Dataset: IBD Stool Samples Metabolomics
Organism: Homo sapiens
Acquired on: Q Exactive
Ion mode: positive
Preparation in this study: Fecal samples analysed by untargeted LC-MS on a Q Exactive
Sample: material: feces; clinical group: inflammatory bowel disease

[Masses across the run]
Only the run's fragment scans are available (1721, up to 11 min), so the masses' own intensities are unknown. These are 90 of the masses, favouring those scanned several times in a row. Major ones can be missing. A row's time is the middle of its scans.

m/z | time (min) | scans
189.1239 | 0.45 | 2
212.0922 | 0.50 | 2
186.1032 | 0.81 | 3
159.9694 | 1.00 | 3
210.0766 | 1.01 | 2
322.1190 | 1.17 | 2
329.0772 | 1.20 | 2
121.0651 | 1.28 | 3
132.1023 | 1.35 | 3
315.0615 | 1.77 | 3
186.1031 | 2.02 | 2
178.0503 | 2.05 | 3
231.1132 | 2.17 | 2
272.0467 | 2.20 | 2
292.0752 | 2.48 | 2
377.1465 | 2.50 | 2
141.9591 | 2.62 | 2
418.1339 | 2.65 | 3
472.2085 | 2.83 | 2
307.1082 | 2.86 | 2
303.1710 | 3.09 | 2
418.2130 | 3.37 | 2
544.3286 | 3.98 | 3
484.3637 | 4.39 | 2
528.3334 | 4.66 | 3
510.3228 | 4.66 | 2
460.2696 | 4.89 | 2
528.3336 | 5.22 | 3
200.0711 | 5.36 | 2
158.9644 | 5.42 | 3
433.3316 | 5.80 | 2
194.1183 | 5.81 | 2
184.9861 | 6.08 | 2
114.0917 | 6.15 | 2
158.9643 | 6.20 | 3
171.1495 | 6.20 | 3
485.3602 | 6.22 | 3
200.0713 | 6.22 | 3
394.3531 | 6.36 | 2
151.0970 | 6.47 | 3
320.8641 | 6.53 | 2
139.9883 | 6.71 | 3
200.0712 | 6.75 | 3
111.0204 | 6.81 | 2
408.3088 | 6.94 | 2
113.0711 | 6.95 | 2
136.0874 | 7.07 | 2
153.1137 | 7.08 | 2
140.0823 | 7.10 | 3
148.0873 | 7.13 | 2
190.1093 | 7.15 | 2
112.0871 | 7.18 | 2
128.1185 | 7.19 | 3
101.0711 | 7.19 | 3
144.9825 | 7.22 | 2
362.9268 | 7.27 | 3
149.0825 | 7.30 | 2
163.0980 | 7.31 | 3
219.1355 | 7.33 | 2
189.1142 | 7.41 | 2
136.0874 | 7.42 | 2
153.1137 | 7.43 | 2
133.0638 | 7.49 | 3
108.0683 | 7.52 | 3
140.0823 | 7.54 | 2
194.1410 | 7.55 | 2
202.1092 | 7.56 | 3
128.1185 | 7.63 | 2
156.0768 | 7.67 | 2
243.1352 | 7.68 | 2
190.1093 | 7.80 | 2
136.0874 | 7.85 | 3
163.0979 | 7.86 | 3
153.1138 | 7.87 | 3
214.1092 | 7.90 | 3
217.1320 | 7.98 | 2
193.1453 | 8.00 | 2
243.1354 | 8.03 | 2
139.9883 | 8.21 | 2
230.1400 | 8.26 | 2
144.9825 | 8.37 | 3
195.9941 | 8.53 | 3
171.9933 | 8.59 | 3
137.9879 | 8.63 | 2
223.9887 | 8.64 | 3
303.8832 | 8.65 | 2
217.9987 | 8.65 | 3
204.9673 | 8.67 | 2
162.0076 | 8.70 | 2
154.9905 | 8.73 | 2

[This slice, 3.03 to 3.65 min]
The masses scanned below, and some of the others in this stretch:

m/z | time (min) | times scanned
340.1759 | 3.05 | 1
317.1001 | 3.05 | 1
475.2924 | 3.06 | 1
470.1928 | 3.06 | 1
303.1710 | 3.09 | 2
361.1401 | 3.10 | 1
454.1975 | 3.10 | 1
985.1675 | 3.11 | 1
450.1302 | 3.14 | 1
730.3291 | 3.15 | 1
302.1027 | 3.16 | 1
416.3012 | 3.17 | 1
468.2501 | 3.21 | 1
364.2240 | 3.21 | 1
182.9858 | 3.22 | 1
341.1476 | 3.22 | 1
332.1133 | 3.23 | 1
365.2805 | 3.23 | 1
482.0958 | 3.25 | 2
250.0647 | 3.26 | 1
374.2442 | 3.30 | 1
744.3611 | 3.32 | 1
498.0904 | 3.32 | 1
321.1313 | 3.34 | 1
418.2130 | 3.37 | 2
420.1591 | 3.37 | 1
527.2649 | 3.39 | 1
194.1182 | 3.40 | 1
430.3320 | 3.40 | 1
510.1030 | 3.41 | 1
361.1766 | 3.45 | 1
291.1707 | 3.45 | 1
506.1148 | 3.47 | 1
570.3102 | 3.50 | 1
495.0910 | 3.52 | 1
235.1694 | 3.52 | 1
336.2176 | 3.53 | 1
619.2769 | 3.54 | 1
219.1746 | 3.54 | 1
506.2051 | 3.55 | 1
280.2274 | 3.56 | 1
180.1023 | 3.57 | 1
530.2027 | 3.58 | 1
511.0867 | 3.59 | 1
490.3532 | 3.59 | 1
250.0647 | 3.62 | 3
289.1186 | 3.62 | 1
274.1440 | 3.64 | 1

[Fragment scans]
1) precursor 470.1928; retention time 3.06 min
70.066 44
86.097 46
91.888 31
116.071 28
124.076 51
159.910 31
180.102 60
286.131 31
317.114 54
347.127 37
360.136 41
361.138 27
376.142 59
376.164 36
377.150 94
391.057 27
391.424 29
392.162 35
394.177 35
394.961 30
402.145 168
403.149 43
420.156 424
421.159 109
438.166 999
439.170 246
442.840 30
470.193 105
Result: Ion C24H28N3O7+, likely [M+H]+ of C24H27N3O7; structure open. Confidence 0.96.
Peaks:
  470.193 = C24H28N3O7+ (precursor)
  438.166 = C23H24N3O6+
  420.156 = C23H22N3O5+
  402.145 = C23H20N3O4+
  377.150 = C22H21N2O4+
  317.114 = C16H17N2O5+
  180.102 = C10H14NO2+
  124.076 = C7H10NO+
  86.097 = C5H12N+
  70.066 = C4H8N+

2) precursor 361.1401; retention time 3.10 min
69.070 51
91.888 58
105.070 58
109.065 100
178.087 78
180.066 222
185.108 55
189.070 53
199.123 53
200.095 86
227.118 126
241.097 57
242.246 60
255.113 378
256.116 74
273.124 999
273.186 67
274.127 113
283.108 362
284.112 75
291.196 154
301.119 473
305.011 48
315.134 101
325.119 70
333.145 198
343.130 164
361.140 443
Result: Ion C18H21N2O6+, likely [M+H]+ of C18H20N2O6; structure open. Confidence 0.94.
Peaks:
  361.140 = C18H21N2O6+ (precursor)
  343.130 = C18H19N2O5+
  333.145 = C17H21N2O5+
  325.119 = C18H17N2O4+
  315.134 = C17H19N2O4+
  301.119 = C16H17N2O4+
  283.108 = C16H15N2O3+
  273.124 = C15H17N2O3+
  255.113 = C15H15N2O2+
  241.097 = C14H13N2O2+
  227.118 = C14H15N2O+
  199.123 = C13H15N2+
  189.070 = C15H9+
  185.108 = C12H13N2+
  180.066 = C9H10NO3+
  178.087 = C10H12NO2+
  109.065 = C7H9O+
  105.070 = C8H9+
  69.070 = C5H9+
Chance of each structure for C18H20N2O6 [M+H]+:
  CC1=C(CCC(=O)O)C(=Cc2[nH]c(C=O)c(C)c2CCC(=O)O)NC1=O (in silico) 9%
  Cc1c(-c2[nH]c(C=O)c(CCC(=O)O)c2C)[nH]c(C=O)c1CCC(=O)O (in silico) 3%
  Cc1c(C=O)[nH]c(-c2[nH]c(C=O)c(C)c2CCC(=O)O)c1CCC(=O)O (in silico) 3%
  not listed 85%

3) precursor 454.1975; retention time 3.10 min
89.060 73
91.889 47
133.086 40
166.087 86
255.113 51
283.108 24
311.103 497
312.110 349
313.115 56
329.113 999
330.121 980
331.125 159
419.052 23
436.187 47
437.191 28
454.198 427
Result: Best formula C24H27N3O6 as [M+H]+; not identified further.
Peaks:
  454.198 = C24H28N3O6+ (precursor)
  436.187 = C24H26N3O5+
  330.121 = C17H18N2O5+•
  329.113 = C17H17N2O5+
  312.110 = C17H16N2O4+•
  311.103 = C17H15N2O4+
  255.113 = C15H15N2O2+
  166.087 = C9H12NO2+

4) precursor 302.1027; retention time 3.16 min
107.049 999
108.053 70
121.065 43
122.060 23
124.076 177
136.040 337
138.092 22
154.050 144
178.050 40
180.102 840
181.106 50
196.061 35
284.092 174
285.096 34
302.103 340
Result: Ion C16H16NO5+, likely [M+H]+ of C16H15NO5; structure open. Confidence 0.98. Likely class: Benzene and substituted derivatives.
Peaks:
  302.103 = C16H16NO5+ (precursor)
  284.092 = C16H14NO4+
  178.050 = C9H8NO3+
  154.050 = C7H8NO3+
  136.040 = C7H6NO2+
  124.076 = C7H10NO+
  121.065 = C8H9O+
  107.049 = C7H7O+

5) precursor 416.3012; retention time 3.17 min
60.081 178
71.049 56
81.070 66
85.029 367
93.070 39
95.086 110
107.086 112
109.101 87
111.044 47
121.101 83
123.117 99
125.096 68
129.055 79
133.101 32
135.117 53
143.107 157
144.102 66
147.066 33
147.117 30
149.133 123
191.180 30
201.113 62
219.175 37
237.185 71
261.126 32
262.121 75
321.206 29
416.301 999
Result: [M+H]+ of CAR 15:1;O2, C22H41NO6 (rule-based lipid annotation).
Peaks:
  416.301 = C22H42NO6+ (precursor)
  321.206 = C19H29O4+
  237.185 = C15H25O2+
  219.175 = C15H23O+
  201.113 = C10H17O4+
  191.180 = C14H23+
  149.133 = C11H17+
  147.117 = C11H15+
  147.066 = C6H11O4+
  144.102 = C7H14NO2+
  143.107 = C8H15O2+
  135.117 = C10H15+
  133.101 = C10H13+
  129.055 = C6H9O3+
  125.096 = C8H13O+
  123.117 = C9H15+
  121.101 = C9H13+
  111.044 = C6H7O2+
  109.101 = C8H13+
  107.086 = C8H11+
  95.086 = C7H11+
  93.070 = C7H9+
  85.029 = C4H5O2+
  81.070 = C6H9+
  71.049 = C4H7O+
  60.081 = C3H10N+

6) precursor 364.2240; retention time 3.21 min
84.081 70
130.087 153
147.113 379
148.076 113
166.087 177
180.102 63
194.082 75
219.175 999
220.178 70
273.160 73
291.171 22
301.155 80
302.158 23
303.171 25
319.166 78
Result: Ion formula probably C19H30N3O4+. This ion alone may not settle the call. Confidence 0.66.
Peaks:
  319.166 = C17H23N2O4+
  301.155 = C17H21N2O3+
  273.160 = C16H21N2O2+
  219.175 = C15H23O+
  194.082 = C10H12NO3+
  180.102 = C10H14NO2+
  166.087 = C9H12NO2+
  148.076 = C9H10NO+
  147.113 = C6H15N2O2+
  130.087 = C6H12NO2+
  84.081 = C5H10N+

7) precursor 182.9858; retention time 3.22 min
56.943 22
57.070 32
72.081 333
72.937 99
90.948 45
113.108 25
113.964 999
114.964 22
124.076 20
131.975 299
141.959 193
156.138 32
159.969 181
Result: Probably not a sample metabolite as such: iron adduct ion, FeC5H7N2O2+. Confidence 0.82.

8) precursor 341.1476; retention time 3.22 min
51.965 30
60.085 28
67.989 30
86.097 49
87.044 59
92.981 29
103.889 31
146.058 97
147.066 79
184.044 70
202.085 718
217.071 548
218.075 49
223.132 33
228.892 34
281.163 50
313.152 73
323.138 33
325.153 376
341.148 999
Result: Ion C17H22N2NaO4+, likely [M+Na]+ of C17H22N2O4; structure open. This ion alone may not settle the call. Confidence 0.89.
Peaks:
  341.148 = C17H22N2NaO4+ (precursor)
  323.138 = C17H20N2NaO3+
  313.152 = C16H22N2NaO3+
  217.071 = C10H12NNaO3+•
  202.085 = C10H13NNaO2+
  147.066 = C6H11O4+
  146.058 = C7H9NNaO+
  87.044 = C4H7O2+
  86.097 = C5H12N+

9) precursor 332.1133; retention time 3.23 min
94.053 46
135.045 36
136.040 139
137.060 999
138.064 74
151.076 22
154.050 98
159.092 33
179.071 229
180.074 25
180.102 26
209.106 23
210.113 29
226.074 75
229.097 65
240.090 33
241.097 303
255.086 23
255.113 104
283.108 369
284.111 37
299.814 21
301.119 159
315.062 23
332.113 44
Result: Ion C17H18NO6+, likely [M+H]+ of C17H17NO6; structure open. Confidence 0.97. Likely class: Benzene and substituted derivatives.
Peaks:
  332.113 = C17H18NO6+ (precursor)
  179.071 = C10H11O3+
  154.050 = C7H8NO3+
  137.060 = C8H9O2+
  136.040 = C7H6NO2+
Chance of each structure for C17H17NO6 [M+H]+:
  COc1cc(CCC(=O)Nc2ccc(O)cc2C(=O)O)ccc1O (in silico) 14%
  COc1cc(CCC(=O)Nc2cc(O)ccc2C(=O)O)ccc1O 8%
  not listed 78%

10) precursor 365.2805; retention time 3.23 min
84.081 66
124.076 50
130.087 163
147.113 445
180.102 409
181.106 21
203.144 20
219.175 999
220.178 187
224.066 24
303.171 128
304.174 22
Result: Ion C21H37N2O3+, likely [M+H]+ of C21H36N2O3; structure open. Confidence 0.95. Likely class: Carboxylic acids and derivatives.
Peaks:
  219.175 = C15H23O+
  180.102 = C10H14NO2+
  147.113 = C6H15N2O2+
  130.087 = C6H12NO2+
  124.076 = C7H10NO+
  84.081 = C5H10N+
Chance of each structure for C21H36N2O3 [M+H]+:
  CC(C)(C)c1cc(CNCCCCC(N)C(=O)O)cc(C(C)(C)C)c1O (in silico) 20%
  not listed 80%

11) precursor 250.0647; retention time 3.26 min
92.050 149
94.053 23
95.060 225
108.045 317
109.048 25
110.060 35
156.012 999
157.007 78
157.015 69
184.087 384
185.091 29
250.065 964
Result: [M+H]+, C11H11N3O2S, c1(NS(=O)(=O)c2ccc(N)cc2)ccccn1, Sulfapyridine [level 2]. Belongs to Benzenoids / Benzene and substituted derivatives.
Peaks:
  250.065 = C11H12N3O2S+ (precursor)
  184.087 = C11H10N3+
  157.007 = C5H5N2O2S+ (*S(=O)(=O)Nc1ccccn1)
  156.012 = C6H6NO2S+ (*S(=O)(=O)c1ccc(N)cc1)
  108.045 = C6H6NO+
  95.060 = C5H7N2+ (*Nc1ccccn1)
  92.050 = C6H6N+ (*c1ccc(N)cc1)

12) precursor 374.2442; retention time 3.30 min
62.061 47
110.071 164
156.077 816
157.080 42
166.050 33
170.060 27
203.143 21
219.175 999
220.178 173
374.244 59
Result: Ion C21H32N3O3+, likely [M+H]+ of C21H31N3O3; structure open. Confidence 0.98. Likely class: Carboxylic acids and derivatives.
Peaks:
  374.244 = C21H32N3O3+ (precursor)
  219.175 = C15H23O+
  156.077 = C6H10N3O2+
  110.071 = C5H8N3+
  62.061 = C2H8NO+
Chance of each structure for C21H31N3O3 [M+H]+:
  CC(C)(C)c1cc(CNC(Cc2cnc[nH]2)C(=O)O)cc(C(C)(C)C)c1O (in silico) 20%
  not listed 80%

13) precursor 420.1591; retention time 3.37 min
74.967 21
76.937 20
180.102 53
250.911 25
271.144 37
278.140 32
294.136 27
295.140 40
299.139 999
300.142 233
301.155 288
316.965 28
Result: Ion C20H26N3O5S+, likely [M+H]+ of C20H25N3O5S; structure open. Confidence 0.74.
Peaks:
  301.155 = C17H21N2O3+
  299.139 = C17H19N2O3+
  180.102 = C10H14NO2+

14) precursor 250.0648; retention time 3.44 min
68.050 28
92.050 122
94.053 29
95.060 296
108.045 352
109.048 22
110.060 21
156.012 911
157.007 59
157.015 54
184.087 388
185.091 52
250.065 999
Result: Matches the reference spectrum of Sulfapyridine. Formula C11H11N3O2S, ion [M+H]+, structure c1cccnc1NS(=O)(=O)c1ccc(N)cc1. Belongs to Benzene and substituted derivatives.
Peaks:
  250.065 = C11H12N3O2S+ (precursor)
  184.087 = C11H10N3+
  157.007 = C5H5N2O2S+ (*S(=O)(=O)Nc1ccccn1)
  156.012 = C6H6NO2S+ (*S(=O)(=O)c1ccc(N)cc1)
  108.045 = C6H6NO+
  95.060 = C5H7N2+ (*Nc1ccccn1)
  92.050 = C6H6N+ (*c1ccc(N)cc1)

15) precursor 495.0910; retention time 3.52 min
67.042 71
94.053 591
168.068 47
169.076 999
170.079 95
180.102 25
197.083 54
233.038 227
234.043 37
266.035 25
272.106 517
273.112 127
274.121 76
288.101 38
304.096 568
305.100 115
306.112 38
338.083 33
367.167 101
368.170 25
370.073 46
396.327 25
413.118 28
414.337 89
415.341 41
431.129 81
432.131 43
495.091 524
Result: Unknown.

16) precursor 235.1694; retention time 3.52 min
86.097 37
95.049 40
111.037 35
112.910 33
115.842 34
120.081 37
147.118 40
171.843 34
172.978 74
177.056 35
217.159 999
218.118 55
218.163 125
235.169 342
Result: Ion formula probably C15H23O2+. The call may need more than this one scan. Confidence 0.81.
Peaks:
  235.169 = C15H23O2+ (precursor)
  217.159 = C15H21O+
  147.118 = C11H15+
Chance of each structure for C15H22O2 [M+H]+:
  Valerenic acid, CC(=CC1CCC(C)C2CCC(C)=C12)C(=O)O 31%
  not listed 69%

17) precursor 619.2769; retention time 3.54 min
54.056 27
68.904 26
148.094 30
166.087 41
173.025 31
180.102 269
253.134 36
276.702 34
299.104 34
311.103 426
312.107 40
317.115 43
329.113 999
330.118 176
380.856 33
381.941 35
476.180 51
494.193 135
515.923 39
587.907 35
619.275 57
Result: Ion C33H39N4O8+, likely [M+H]+ of C33H38N4O8; structure open. Confidence 0.93. Likely class: Tetrapyrroles and derivatives.
Peaks:
  619.275 = C33H39N4O8+ (precursor)
  494.193 = C26H28N3O7+
  329.113 = C17H17N2O5+
  317.115 = C16H17N2O5+
  311.103 = C17H15N2O4+
  180.102 = C10H14NO2+
  166.087 = C9H12NO2+

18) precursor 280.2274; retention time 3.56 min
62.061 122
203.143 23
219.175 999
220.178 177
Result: Ion C17H30NO2+, likely [M+H]+ of C17H29NO2; structure open. Confidence 0.96. Likely class: Benzene and substituted derivatives.
Peaks:
  219.175 = C15H23O+
  62.061 = C2H8NO+
Chance of each structure for C17H29NO2 [M+H]+:
  2,6-ditert-butyl-4-[(2-hydroxyethylamino)methyl]phenol, CC(C)(C)c1cc(CNCCO)cc(C(C)(C)C)c1O 35%
  not listed 65%

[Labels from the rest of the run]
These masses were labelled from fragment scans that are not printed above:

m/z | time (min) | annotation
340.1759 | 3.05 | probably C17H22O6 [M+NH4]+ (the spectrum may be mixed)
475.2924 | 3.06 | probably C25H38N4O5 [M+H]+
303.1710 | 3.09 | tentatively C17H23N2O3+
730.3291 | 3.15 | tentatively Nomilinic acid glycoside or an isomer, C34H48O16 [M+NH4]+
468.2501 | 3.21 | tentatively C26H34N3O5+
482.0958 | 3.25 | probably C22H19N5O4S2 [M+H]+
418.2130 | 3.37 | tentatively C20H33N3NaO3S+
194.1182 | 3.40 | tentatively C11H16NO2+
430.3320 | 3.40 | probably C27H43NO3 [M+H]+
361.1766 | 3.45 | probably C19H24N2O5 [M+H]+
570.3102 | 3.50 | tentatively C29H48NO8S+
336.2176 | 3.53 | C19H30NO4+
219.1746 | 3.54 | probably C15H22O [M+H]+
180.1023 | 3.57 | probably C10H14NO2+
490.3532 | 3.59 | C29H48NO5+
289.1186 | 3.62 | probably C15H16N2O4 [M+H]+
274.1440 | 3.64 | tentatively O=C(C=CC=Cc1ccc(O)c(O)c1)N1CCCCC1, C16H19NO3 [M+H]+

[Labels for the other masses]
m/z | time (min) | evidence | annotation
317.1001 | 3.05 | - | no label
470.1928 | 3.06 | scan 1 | probably C24H27N3O7 [M+H]+
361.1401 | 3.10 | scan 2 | probably C18H20N2O6 [M+H]+
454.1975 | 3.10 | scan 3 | probably C24H27N3O6 [M+H]+
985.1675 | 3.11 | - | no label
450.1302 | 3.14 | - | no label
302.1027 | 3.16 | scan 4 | probably C16H15NO5 [M+H]+
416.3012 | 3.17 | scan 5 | CAR 15:1;O2, C22H41NO6 [M+H]+
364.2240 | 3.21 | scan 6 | tentatively C19H30N3O4+
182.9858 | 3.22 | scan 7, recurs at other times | probably an iron adduct ion (perhaps background, or a peak's tail)
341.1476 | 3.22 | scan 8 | probably C17H22N2O4 [M+Na]+
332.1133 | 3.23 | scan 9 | probably C17H17NO6 [M+H]+
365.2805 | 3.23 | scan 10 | probably C21H36N2O3 [M+H]+
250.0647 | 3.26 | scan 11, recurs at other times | putatively Sulfapyridine, C11H11N3O2S [M+H]+, often an added standard (perhaps background, or a peak's tail)
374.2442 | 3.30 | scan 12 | probably C21H31N3O3 [M+H]+
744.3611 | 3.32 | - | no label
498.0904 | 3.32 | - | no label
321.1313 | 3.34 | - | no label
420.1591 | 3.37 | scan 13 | probably C20H25N3O5S [M+H]+
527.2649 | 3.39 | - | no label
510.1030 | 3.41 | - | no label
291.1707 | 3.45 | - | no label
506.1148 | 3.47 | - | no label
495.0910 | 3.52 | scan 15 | no label
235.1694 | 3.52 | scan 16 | tentatively C15H23O2+
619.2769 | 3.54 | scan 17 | probably C33H38N4O8 [M+H]+
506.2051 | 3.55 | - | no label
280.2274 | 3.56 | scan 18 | probably C17H29NO2 [M+H]+
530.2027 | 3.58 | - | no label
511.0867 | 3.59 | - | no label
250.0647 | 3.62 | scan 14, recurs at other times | putatively Sulfapyridine, C11H11N3O2S [M+H]+, often an added standard (perhaps background, or a peak's tail)